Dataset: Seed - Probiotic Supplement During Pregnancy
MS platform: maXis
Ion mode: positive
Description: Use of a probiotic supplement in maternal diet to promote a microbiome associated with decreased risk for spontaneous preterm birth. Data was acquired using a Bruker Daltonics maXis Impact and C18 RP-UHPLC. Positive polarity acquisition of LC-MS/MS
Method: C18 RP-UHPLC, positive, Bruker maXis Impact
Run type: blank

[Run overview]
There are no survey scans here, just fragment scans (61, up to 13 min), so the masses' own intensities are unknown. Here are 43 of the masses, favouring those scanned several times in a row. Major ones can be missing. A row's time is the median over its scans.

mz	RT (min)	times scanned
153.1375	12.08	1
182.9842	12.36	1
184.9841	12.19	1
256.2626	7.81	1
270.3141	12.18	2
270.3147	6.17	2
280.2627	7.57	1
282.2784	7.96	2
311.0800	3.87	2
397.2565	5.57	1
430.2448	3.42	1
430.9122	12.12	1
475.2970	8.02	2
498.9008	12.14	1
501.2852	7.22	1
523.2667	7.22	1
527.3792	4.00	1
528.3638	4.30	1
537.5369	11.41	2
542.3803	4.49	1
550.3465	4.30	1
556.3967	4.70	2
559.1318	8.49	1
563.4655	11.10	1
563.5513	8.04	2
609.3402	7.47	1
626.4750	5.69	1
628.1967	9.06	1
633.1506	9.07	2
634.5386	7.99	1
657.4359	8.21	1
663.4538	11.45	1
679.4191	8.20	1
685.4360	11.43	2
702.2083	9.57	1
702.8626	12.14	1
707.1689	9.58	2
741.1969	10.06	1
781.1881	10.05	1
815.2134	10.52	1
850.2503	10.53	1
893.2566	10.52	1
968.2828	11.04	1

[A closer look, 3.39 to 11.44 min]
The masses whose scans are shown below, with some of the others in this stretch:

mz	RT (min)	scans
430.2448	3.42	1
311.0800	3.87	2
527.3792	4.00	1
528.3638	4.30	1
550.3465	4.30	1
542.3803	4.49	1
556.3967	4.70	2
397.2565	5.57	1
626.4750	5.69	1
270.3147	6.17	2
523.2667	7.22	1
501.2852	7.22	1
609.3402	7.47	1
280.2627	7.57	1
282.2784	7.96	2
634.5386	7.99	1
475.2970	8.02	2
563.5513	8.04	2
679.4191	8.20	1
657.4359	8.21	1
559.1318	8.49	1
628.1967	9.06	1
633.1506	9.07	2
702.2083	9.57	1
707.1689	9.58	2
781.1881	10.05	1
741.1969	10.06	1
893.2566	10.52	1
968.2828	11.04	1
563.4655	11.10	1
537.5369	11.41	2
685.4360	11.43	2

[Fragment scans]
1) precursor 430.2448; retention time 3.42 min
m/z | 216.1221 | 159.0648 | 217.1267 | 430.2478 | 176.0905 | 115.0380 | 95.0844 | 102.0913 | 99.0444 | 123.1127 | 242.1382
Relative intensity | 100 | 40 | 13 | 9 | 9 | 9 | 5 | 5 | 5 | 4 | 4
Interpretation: [M+H]+ of C21H35NO8, probably COC(=O)CCC(=O)OCCN1C(C)(C)CC(OC(=O)CCC(=O)OC)CC1(C)C. Confidence 0.78. Likely class: Carboxylic acids and derivatives.
Ranked candidates for C21H35NO8 [M+H]+: 0.78 COC(=O)CCC(=O)OCCN1C(C)(C)CC(OC(=O)CCC(=O)OC)CC1(C)C; 0.22 other
Fragment ions: 95.0844 = C7H11+; 99.0444 = C5H7O2+; 102.0913 = C5H12NO+; 115.0380 = C5H7O3+ (*C(=O)CCC(=O)OC); 159.0648 = C7H11O4+ (*CCOC(=O)CCC(=O)OC); 176.0905 = C7H14NO4+; 216.1221 = C10H18NO4+; 430.2478 = precursor

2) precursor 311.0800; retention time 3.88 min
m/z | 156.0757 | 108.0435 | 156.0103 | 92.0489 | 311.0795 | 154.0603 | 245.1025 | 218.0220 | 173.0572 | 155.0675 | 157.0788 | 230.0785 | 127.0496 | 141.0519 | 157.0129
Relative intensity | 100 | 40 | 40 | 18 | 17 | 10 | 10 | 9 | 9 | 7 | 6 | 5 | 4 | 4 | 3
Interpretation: [M+H]+ of C12H14N4O4S, probably Sulfadimethoxine, COc1cc(NS(=O)(=O)c2ccc(N)cc2)nc(OC)n1. Confidence 0.79. Likely class: Benzene and substituted derivatives.
Ranked candidates for C12H14N4O4S [M+H]+: 0.79 Sulfadimethoxine, COc1cc(NS(=O)(=O)c2ccc(N)cc2)nc(OC)n1; 0.09 sulphamoprine, COc1cc(OC)nc(NS(=O)(=O)c2ccc(N)cc2)n1; 0.05 Sulfadoxine, COc1ncnc(NS(=O)(=O)c2ccc(N)cc2)c1OC; 0.07 other
Fragment ions: 92.0489 = C6H6N+ (*c1ccc(N)cc1); 108.0435 = C6H6NO+; 127.0496 = C5H7N2O2+ (loss of C7H8N2O2S); 154.0603 = C6H8N3O2+ (*Nc1cc(OC)nc(OC)n1); 156.0757 = C6H10N3O2+ (*Nc1cc(OC)nc(OC)n1); 173.0572 = C6H9N2O4+ (loss of C6H6N2S); 245.1025 = C12H13N4O2+ (loss of H2O2S); 311.0795 = precursor

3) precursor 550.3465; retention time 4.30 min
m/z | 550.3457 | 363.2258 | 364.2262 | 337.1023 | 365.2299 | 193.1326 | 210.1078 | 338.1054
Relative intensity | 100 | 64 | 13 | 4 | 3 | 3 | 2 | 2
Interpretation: Ion formula probably C27H49N3NaO7+. Confidence 0.67.
Fragment ions: 337.1023 = C13H18N2NaO7+; 550.3457 = precursor

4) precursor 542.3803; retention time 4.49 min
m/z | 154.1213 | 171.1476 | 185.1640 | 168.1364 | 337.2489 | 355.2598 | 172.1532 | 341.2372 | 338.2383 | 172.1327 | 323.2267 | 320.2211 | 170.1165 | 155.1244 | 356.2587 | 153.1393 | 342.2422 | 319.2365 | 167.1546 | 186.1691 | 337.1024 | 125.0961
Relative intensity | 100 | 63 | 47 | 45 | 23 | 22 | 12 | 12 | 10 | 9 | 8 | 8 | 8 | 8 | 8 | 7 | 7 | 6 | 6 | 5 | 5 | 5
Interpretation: Ion formula probably C28H52N3O7+. Confidence 0.76.
Fragment ions: 125.0961 = C8H13O+; 153.1393 = C9H17N2+; 154.1213 = C9H16NO+; 167.1546 = C10H19N2+; 170.1165 = C9H16NO2+; 171.1476 = C9H19N2O+; 172.1327 = C9H18NO2+; 185.1640 = C10H21N2O+; 319.2365 = C19H31N2O2+; 337.2489 = C19H33N2O3+; 342.2422 = C17H32N3O4+; 355.2598 = C19H35N2O4+ (loss of C9H17NO3); 356.2587 = C18H34N3O4+ (loss of C10H18O3)

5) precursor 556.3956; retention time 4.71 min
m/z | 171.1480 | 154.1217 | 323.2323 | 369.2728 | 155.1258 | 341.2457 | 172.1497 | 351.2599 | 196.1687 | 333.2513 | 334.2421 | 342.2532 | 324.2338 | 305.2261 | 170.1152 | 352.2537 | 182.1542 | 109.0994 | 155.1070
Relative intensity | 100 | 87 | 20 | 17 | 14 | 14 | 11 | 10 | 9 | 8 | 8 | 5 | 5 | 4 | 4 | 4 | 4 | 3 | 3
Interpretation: Likely formula C29H53N3O7 ([M+H]+, ion C29H54N3O7+). Confidence 0.79.
Fragment ions: 154.1217 = C9H16NO+; 171.1480 = C9H19N2O+; 196.1687 = C12H22NO+; 323.2323 = C18H31N2O3+; 334.2421 = C20H32NO3+; 341.2457 = C18H33N2O4+; 369.2728 = C20H37N2O4+ (loss of C9H17NO3)

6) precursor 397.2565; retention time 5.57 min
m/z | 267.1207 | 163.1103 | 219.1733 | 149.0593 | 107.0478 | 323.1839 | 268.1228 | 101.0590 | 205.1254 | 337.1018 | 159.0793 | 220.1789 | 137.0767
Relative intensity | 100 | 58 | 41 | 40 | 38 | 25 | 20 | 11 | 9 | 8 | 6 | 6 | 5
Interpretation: Tentatively CC(C)(C)c1cc(CCC(=O)OCC(CO)(CO)CO)cc(C(C)(C)C)c1O (C22H36O6, [M+H]+). Confidence 0.69.
Ranked candidates for C22H36O6 [M+H]+: 0.69 CC(C)(C)c1cc(CCC(=O)OCC(CO)(CO)CO)cc(C(C)(C)C)c1O; 0.03 CC(C)(C)c1cc(CCC(=O)C(O)C(CO)(CO)CO)cc(C(C)(C)C)c1O; 0.28 other
Fragment ions: 101.0590 = C5H9O2+; 107.0478 = C7H7O+; 149.0593 = C9H9O2+; 159.0793 = C11H11O+; 163.1103 = C11H15O+; 219.1733 = C15H23O+ (loss of C7H14O5); 267.1207 = C14H19O5+ (loss of C8H18O); 323.1839 = C18H27O5+ (loss of C4H10O)

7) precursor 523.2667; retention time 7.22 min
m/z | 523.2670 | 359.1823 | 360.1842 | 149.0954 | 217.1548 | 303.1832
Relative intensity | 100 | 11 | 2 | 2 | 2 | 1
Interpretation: Tentatively CCCc1ccc(C2OC(C(O)CO)C3OC(c4ccc(CCOC)cc4)OC(CCC)C3O2)cc1 or a related isomer (C29H40O7, [M+Na]+). Another ion of the same compound would help confirm this. Confidence 0.50.
Fragment ions: 217.1548 = C13H22NaO+; 303.1832 = C15H27O6+; 523.2670 = precursor

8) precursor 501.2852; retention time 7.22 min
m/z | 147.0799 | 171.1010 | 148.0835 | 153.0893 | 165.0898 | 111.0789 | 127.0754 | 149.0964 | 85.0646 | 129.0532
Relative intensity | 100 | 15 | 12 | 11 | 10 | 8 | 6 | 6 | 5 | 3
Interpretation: Elutes with scan 7, and the two masses fit one molecule, C29H40O7, as [M+Na]+ there and [M+H]+ here. That would make the ion C29H41O7+.
Ranked candidates for C29H40O7 [M+H]+: 0.09 CCCc1ccc(C2OC(C(O)CO)C3OC(c4ccc(CCCO)cc4)OC(CCC)C3O2)cc1 (in silico); 0.03 CCCc1ccc(C2OC(C(O)CO)C3OC(c4ccc(CCOC)cc4)OC(CCC)C3O2)cc1; 0.88 other
Fragment ions: 85.0646 = C5H9O+; 111.0789 = C7H11O+; 127.0754 = C7H11O2+; 147.0799 = C10H11O+; 149.0964 = C10H13O+; 165.0898 = C10H13O2+; 171.1010 = C9H15O3+

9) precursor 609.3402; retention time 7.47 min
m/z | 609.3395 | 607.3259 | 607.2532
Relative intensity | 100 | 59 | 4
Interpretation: Ion formula probably C34H50NaO8+. A better scan would help confirm this.

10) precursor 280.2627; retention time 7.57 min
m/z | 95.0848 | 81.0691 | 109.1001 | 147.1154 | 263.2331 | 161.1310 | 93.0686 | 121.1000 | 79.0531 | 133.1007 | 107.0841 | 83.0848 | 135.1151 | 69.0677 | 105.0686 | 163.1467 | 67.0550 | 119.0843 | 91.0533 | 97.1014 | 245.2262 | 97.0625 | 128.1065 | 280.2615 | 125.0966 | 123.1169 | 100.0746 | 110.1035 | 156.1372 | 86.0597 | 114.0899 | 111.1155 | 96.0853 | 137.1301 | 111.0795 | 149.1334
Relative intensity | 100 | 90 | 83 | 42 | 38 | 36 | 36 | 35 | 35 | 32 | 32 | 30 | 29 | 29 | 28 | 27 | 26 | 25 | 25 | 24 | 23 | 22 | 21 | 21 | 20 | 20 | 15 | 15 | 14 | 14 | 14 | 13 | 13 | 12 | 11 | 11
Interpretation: Probably FA 18:2 amide, C18H33NO, as [M+H]+. Confidence 0.77.
Fragment ions: 67.0550 = C5H7+; 79.0531 = C6H7+; 81.0691 = C6H9+ (loss of C12H25NO); 83.0848 = C6H11+ (loss of C12H23NO); 86.0597 = C4H8NO+ (loss of C14H26); 91.0533 = C7H7+; 93.0686 = C7H9+ (loss of C11H25NO); 95.0848 = C7H11+ (loss of C11H23NO); 97.1014 = C7H13+ (loss of C11H21NO); 100.0746 = C5H10NO+ (loss of C13H24); 105.0686 = C8H9+; 107.0841 = C8H11+ (loss of C10H23NO); 109.1001 = C8H13+ (loss of C10H21NO); 111.0795 = C7H11O+ (loss of C11H23N); 111.1155 = C8H15+ (loss of C10H19NO); 114.0899 = C6H12NO+ (loss of C12H22); 119.0843 = C9H11+; 121.1000 = C9H13+ (loss of C9H21NO); 123.1169 = C9H15+ (loss of C9H19NO); 125.0966 = C8H13O+ (loss of C10H21N); 128.1065 = C7H14NO+ (loss of C11H20); 133.1007 = C10H13+; 147.1154 = C11H15+; 149.1334 = C11H17+ (loss of C7H17NO); 156.1372 = C9H18NO+ (loss of C9H16); 163.1467 = C12H19+ (loss of C6H15NO); 245.2262 = C18H29+ (loss of H2O + NH3); 280.2615 = precursor

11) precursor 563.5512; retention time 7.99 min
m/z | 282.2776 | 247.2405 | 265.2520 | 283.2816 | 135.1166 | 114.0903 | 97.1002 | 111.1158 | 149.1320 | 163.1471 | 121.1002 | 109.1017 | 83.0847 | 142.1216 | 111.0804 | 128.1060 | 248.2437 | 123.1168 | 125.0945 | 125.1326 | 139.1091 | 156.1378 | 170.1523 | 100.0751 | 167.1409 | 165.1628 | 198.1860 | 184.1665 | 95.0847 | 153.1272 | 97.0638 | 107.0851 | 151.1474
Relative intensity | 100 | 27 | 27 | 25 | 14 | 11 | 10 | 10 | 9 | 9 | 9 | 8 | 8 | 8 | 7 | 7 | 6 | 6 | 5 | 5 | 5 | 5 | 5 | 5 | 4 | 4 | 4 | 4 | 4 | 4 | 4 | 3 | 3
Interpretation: Probably FA 18:1 amide, C18H35NO, as [2M+H]+. Another ion of the same compound would help confirm this. Confidence 0.73.
Fragment ions: 83.0847 = C6H11+; 97.1002 = C7H13+; 100.0751 = C5H10NO+; 109.1017 = C8H13+; 111.0804 = C7H11O+; 111.1158 = C8H15+; 114.0903 = C6H12NO+; 121.1002 = C9H13+; 123.1168 = C9H15+; 125.0945 = C8H13O+; 125.1326 = C9H17+; 128.1060 = C7H14NO+; 135.1166 = C10H15+; 142.1216 = C8H16NO+; 149.1320 = C11H17+; 156.1378 = C9H18NO+; 163.1471 = C12H19+; 165.1628 = C12H21+; 170.1523 = C10H20NO+; 265.2520 = C18H33O+; 282.2776 = C18H36NO+

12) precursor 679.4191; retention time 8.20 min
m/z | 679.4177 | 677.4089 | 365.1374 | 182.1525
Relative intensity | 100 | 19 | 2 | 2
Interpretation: Ion formula probably C39H60NaO8+. A better scan would help confirm this.

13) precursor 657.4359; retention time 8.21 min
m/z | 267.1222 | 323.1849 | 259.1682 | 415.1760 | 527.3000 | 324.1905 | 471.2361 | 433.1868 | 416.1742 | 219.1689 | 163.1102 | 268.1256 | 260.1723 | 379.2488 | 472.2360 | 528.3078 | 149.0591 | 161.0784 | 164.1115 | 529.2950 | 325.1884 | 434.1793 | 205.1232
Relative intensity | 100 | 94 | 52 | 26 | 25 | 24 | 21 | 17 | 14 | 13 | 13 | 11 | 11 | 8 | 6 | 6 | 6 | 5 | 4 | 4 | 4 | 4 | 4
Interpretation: Tentatively CC(C)(C)c1cc(CCC(=O)OCC(CO)(CO)COC(=O)CCc2cc(C(C)(C)C)c(O)c(C(C)(C)C)c2)cc(C(C)(C)C)c1O (C39H60O8, [M+H]+). Confidence 0.64.
Ranked candidates for C39H60O8 [M+H]+: 0.64 CC(C)(C)c1cc(CCC(=O)OCC(CO)(CO)COC(=O)CCc2cc(C(C)(C)C)c(O)c(C(C)(C)C)c2)cc(C(C)(C)C)c1O; 0.07 CC(C)(C)c1cc(CCC(=O)OCC(C)(COC(=O)CCc2cc(C(C)(C)C)c(O)c(C(C)(C)C)c2)C(O)O)cc(C(C)(C)C)c1O; 0.29 other
Fragment ions: 149.0591 = C9H9O2+; 163.1102 = C11H15O+; 259.1682 = C17H23O2+; 267.1222 = C14H19O5+; 323.1849 = C18H27O5+; 379.2488 = C22H35O5+; 415.1760 = C23H27O7+; 433.1868 = C23H29O8+; 471.2361 = C27H35O7+ (loss of C12H26O); 527.3000 = C31H43O7+ (loss of C8H18O)

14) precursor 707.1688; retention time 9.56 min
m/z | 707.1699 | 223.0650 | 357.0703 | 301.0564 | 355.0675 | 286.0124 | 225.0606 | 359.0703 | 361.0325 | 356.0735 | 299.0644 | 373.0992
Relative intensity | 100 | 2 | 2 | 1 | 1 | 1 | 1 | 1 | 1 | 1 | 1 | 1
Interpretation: Likely siloxane background ion. A better scan would help confirm this. Confidence 0.93.

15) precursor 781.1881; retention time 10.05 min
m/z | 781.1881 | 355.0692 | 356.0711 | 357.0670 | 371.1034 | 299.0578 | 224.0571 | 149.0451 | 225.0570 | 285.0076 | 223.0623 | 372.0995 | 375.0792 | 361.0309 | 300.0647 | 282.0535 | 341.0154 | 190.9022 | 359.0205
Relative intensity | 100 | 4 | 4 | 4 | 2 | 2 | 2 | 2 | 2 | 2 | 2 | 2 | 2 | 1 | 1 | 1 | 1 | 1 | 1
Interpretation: Likely siloxane background ion. A better scan would help confirm this. Confidence 0.92.

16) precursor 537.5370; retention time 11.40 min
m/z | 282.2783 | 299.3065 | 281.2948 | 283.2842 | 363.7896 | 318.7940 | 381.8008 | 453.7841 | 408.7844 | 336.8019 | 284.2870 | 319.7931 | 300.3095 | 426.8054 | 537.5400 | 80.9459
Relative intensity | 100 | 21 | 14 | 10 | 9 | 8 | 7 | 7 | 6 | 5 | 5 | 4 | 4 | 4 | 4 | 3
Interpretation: Tentatively N-[2-(hexadecanoylamino)ethyl]hexadecanamide, CCCCCCCCCCCCCCCC(=O)NCCNC(=O)CCCCCCCCCCCCCCC or a related isomer (C34H68N2O2, [M+H]+). Confidence 0.66. Likely class: Fatty Acyls.
Fragment ions: 281.2948 = C18H37N2+; 282.2783 = C18H36NO+; 299.3065 = C18H39N2O+; 537.5400 = precursor

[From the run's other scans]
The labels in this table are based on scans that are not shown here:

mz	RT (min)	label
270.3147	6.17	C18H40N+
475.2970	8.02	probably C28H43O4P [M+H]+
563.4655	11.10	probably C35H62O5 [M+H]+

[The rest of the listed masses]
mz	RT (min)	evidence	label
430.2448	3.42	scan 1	likely COC(=O)CCC(=O)OCCN1C(C)(C)CC(OC(=O)CCC(=O)OC)CC1(C)C, C21H35NO8 [M+H]+, usually a lab contaminant
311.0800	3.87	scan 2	likely Sulfadimethoxine, C12H14N4O4S [M+H]+, often an added standard
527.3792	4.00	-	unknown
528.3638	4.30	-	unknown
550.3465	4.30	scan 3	tentatively C27H49N3NaO7+
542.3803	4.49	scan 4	tentatively C28H52N3O7+
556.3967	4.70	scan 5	probably C29H53N3O7 [M+H]+
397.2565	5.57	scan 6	tentatively CC(C)(C)c1cc(CCC(=O)OCC(CO)(CO)CO)cc(C(C)(C)C)c1O, C22H36O6 [M+H]+, usually a lab contaminant
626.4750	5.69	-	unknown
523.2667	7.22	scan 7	tentatively CCCc1ccc(C2OC(C(O)CO)C3OC(c4ccc(CCOC)cc4)OC(CCC)C3O2)cc1 or an isomer, C29H40O7 [M+Na]+
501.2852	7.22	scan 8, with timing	probably [M+H]+ of the molecule that gives 523.2667 (C29H40O7)
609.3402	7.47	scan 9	tentatively C34H50NaO8+
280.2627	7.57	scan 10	likely FA 18:2 amide, C18H33NO [M+H]+
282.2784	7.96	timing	probably [M+H]+ of the molecule that gives 563.5513 (likely FA 18:1 amide), usually a lab contaminant
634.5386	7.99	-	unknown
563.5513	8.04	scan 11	likely FA 18:1 amide, C18H35NO [2M+H]+, usually a lab contaminant
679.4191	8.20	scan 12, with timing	probably [M+Na]+ of the molecule that gives 657.4359 (C39H60O8), usually a lab contaminant
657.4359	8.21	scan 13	tentatively CC(C)(C)c1cc(CCC(=O)OCC(CO)(CO)COC(=O)CCc2cc(C(C)(C)C)c(O)c(C(C)(C)C)c2)cc(C(C)(C)C)c1O, C39H60O8 [M+H]+, usually a lab contaminant
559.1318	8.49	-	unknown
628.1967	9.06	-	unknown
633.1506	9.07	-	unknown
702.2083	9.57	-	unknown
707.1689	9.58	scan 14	probably a siloxane background ion
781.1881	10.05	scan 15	probably a siloxane background ion
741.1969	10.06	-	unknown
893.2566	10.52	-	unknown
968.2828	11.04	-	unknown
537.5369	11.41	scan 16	tentatively N-[2-(hexadecanoylamino)ethyl]hexadecanamide or an isomer, C34H68N2O2 [M+H]+, usually a lab contaminant
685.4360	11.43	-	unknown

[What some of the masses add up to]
- At 7.22 min, 2 masses probably come from one molecule, tentatively CCCc1ccc(C2OC(C(O)CO)C3OC(c4ccc(CCOC)cc4)OC(CCC)C3O2)cc1 or an isomer (C29H40O7): 523.2667 [M+Na]+ and 501.2852 [M+H]+.
- At 8.04 min, 2 masses probably come from one molecule, likely FA 18:1 amide (C18H35NO), usually a lab contaminant: 563.5513 [2M+H]+ and 282.2784 [M+H]+.
- At 8.21 min, 2 masses probably come from one molecule, tentatively CC(C)(C)c1cc(CCC(=O)OCC(CO)(CO)COC(=O)CCc2cc(C(C)(C)C)c(O)c(C(C)(C)C)c2)cc(C(C)(C)C)c1O (C39H60O8), usually a lab contaminant: 657.4359 [M+H]+ and 679.4191 [M+Na]+.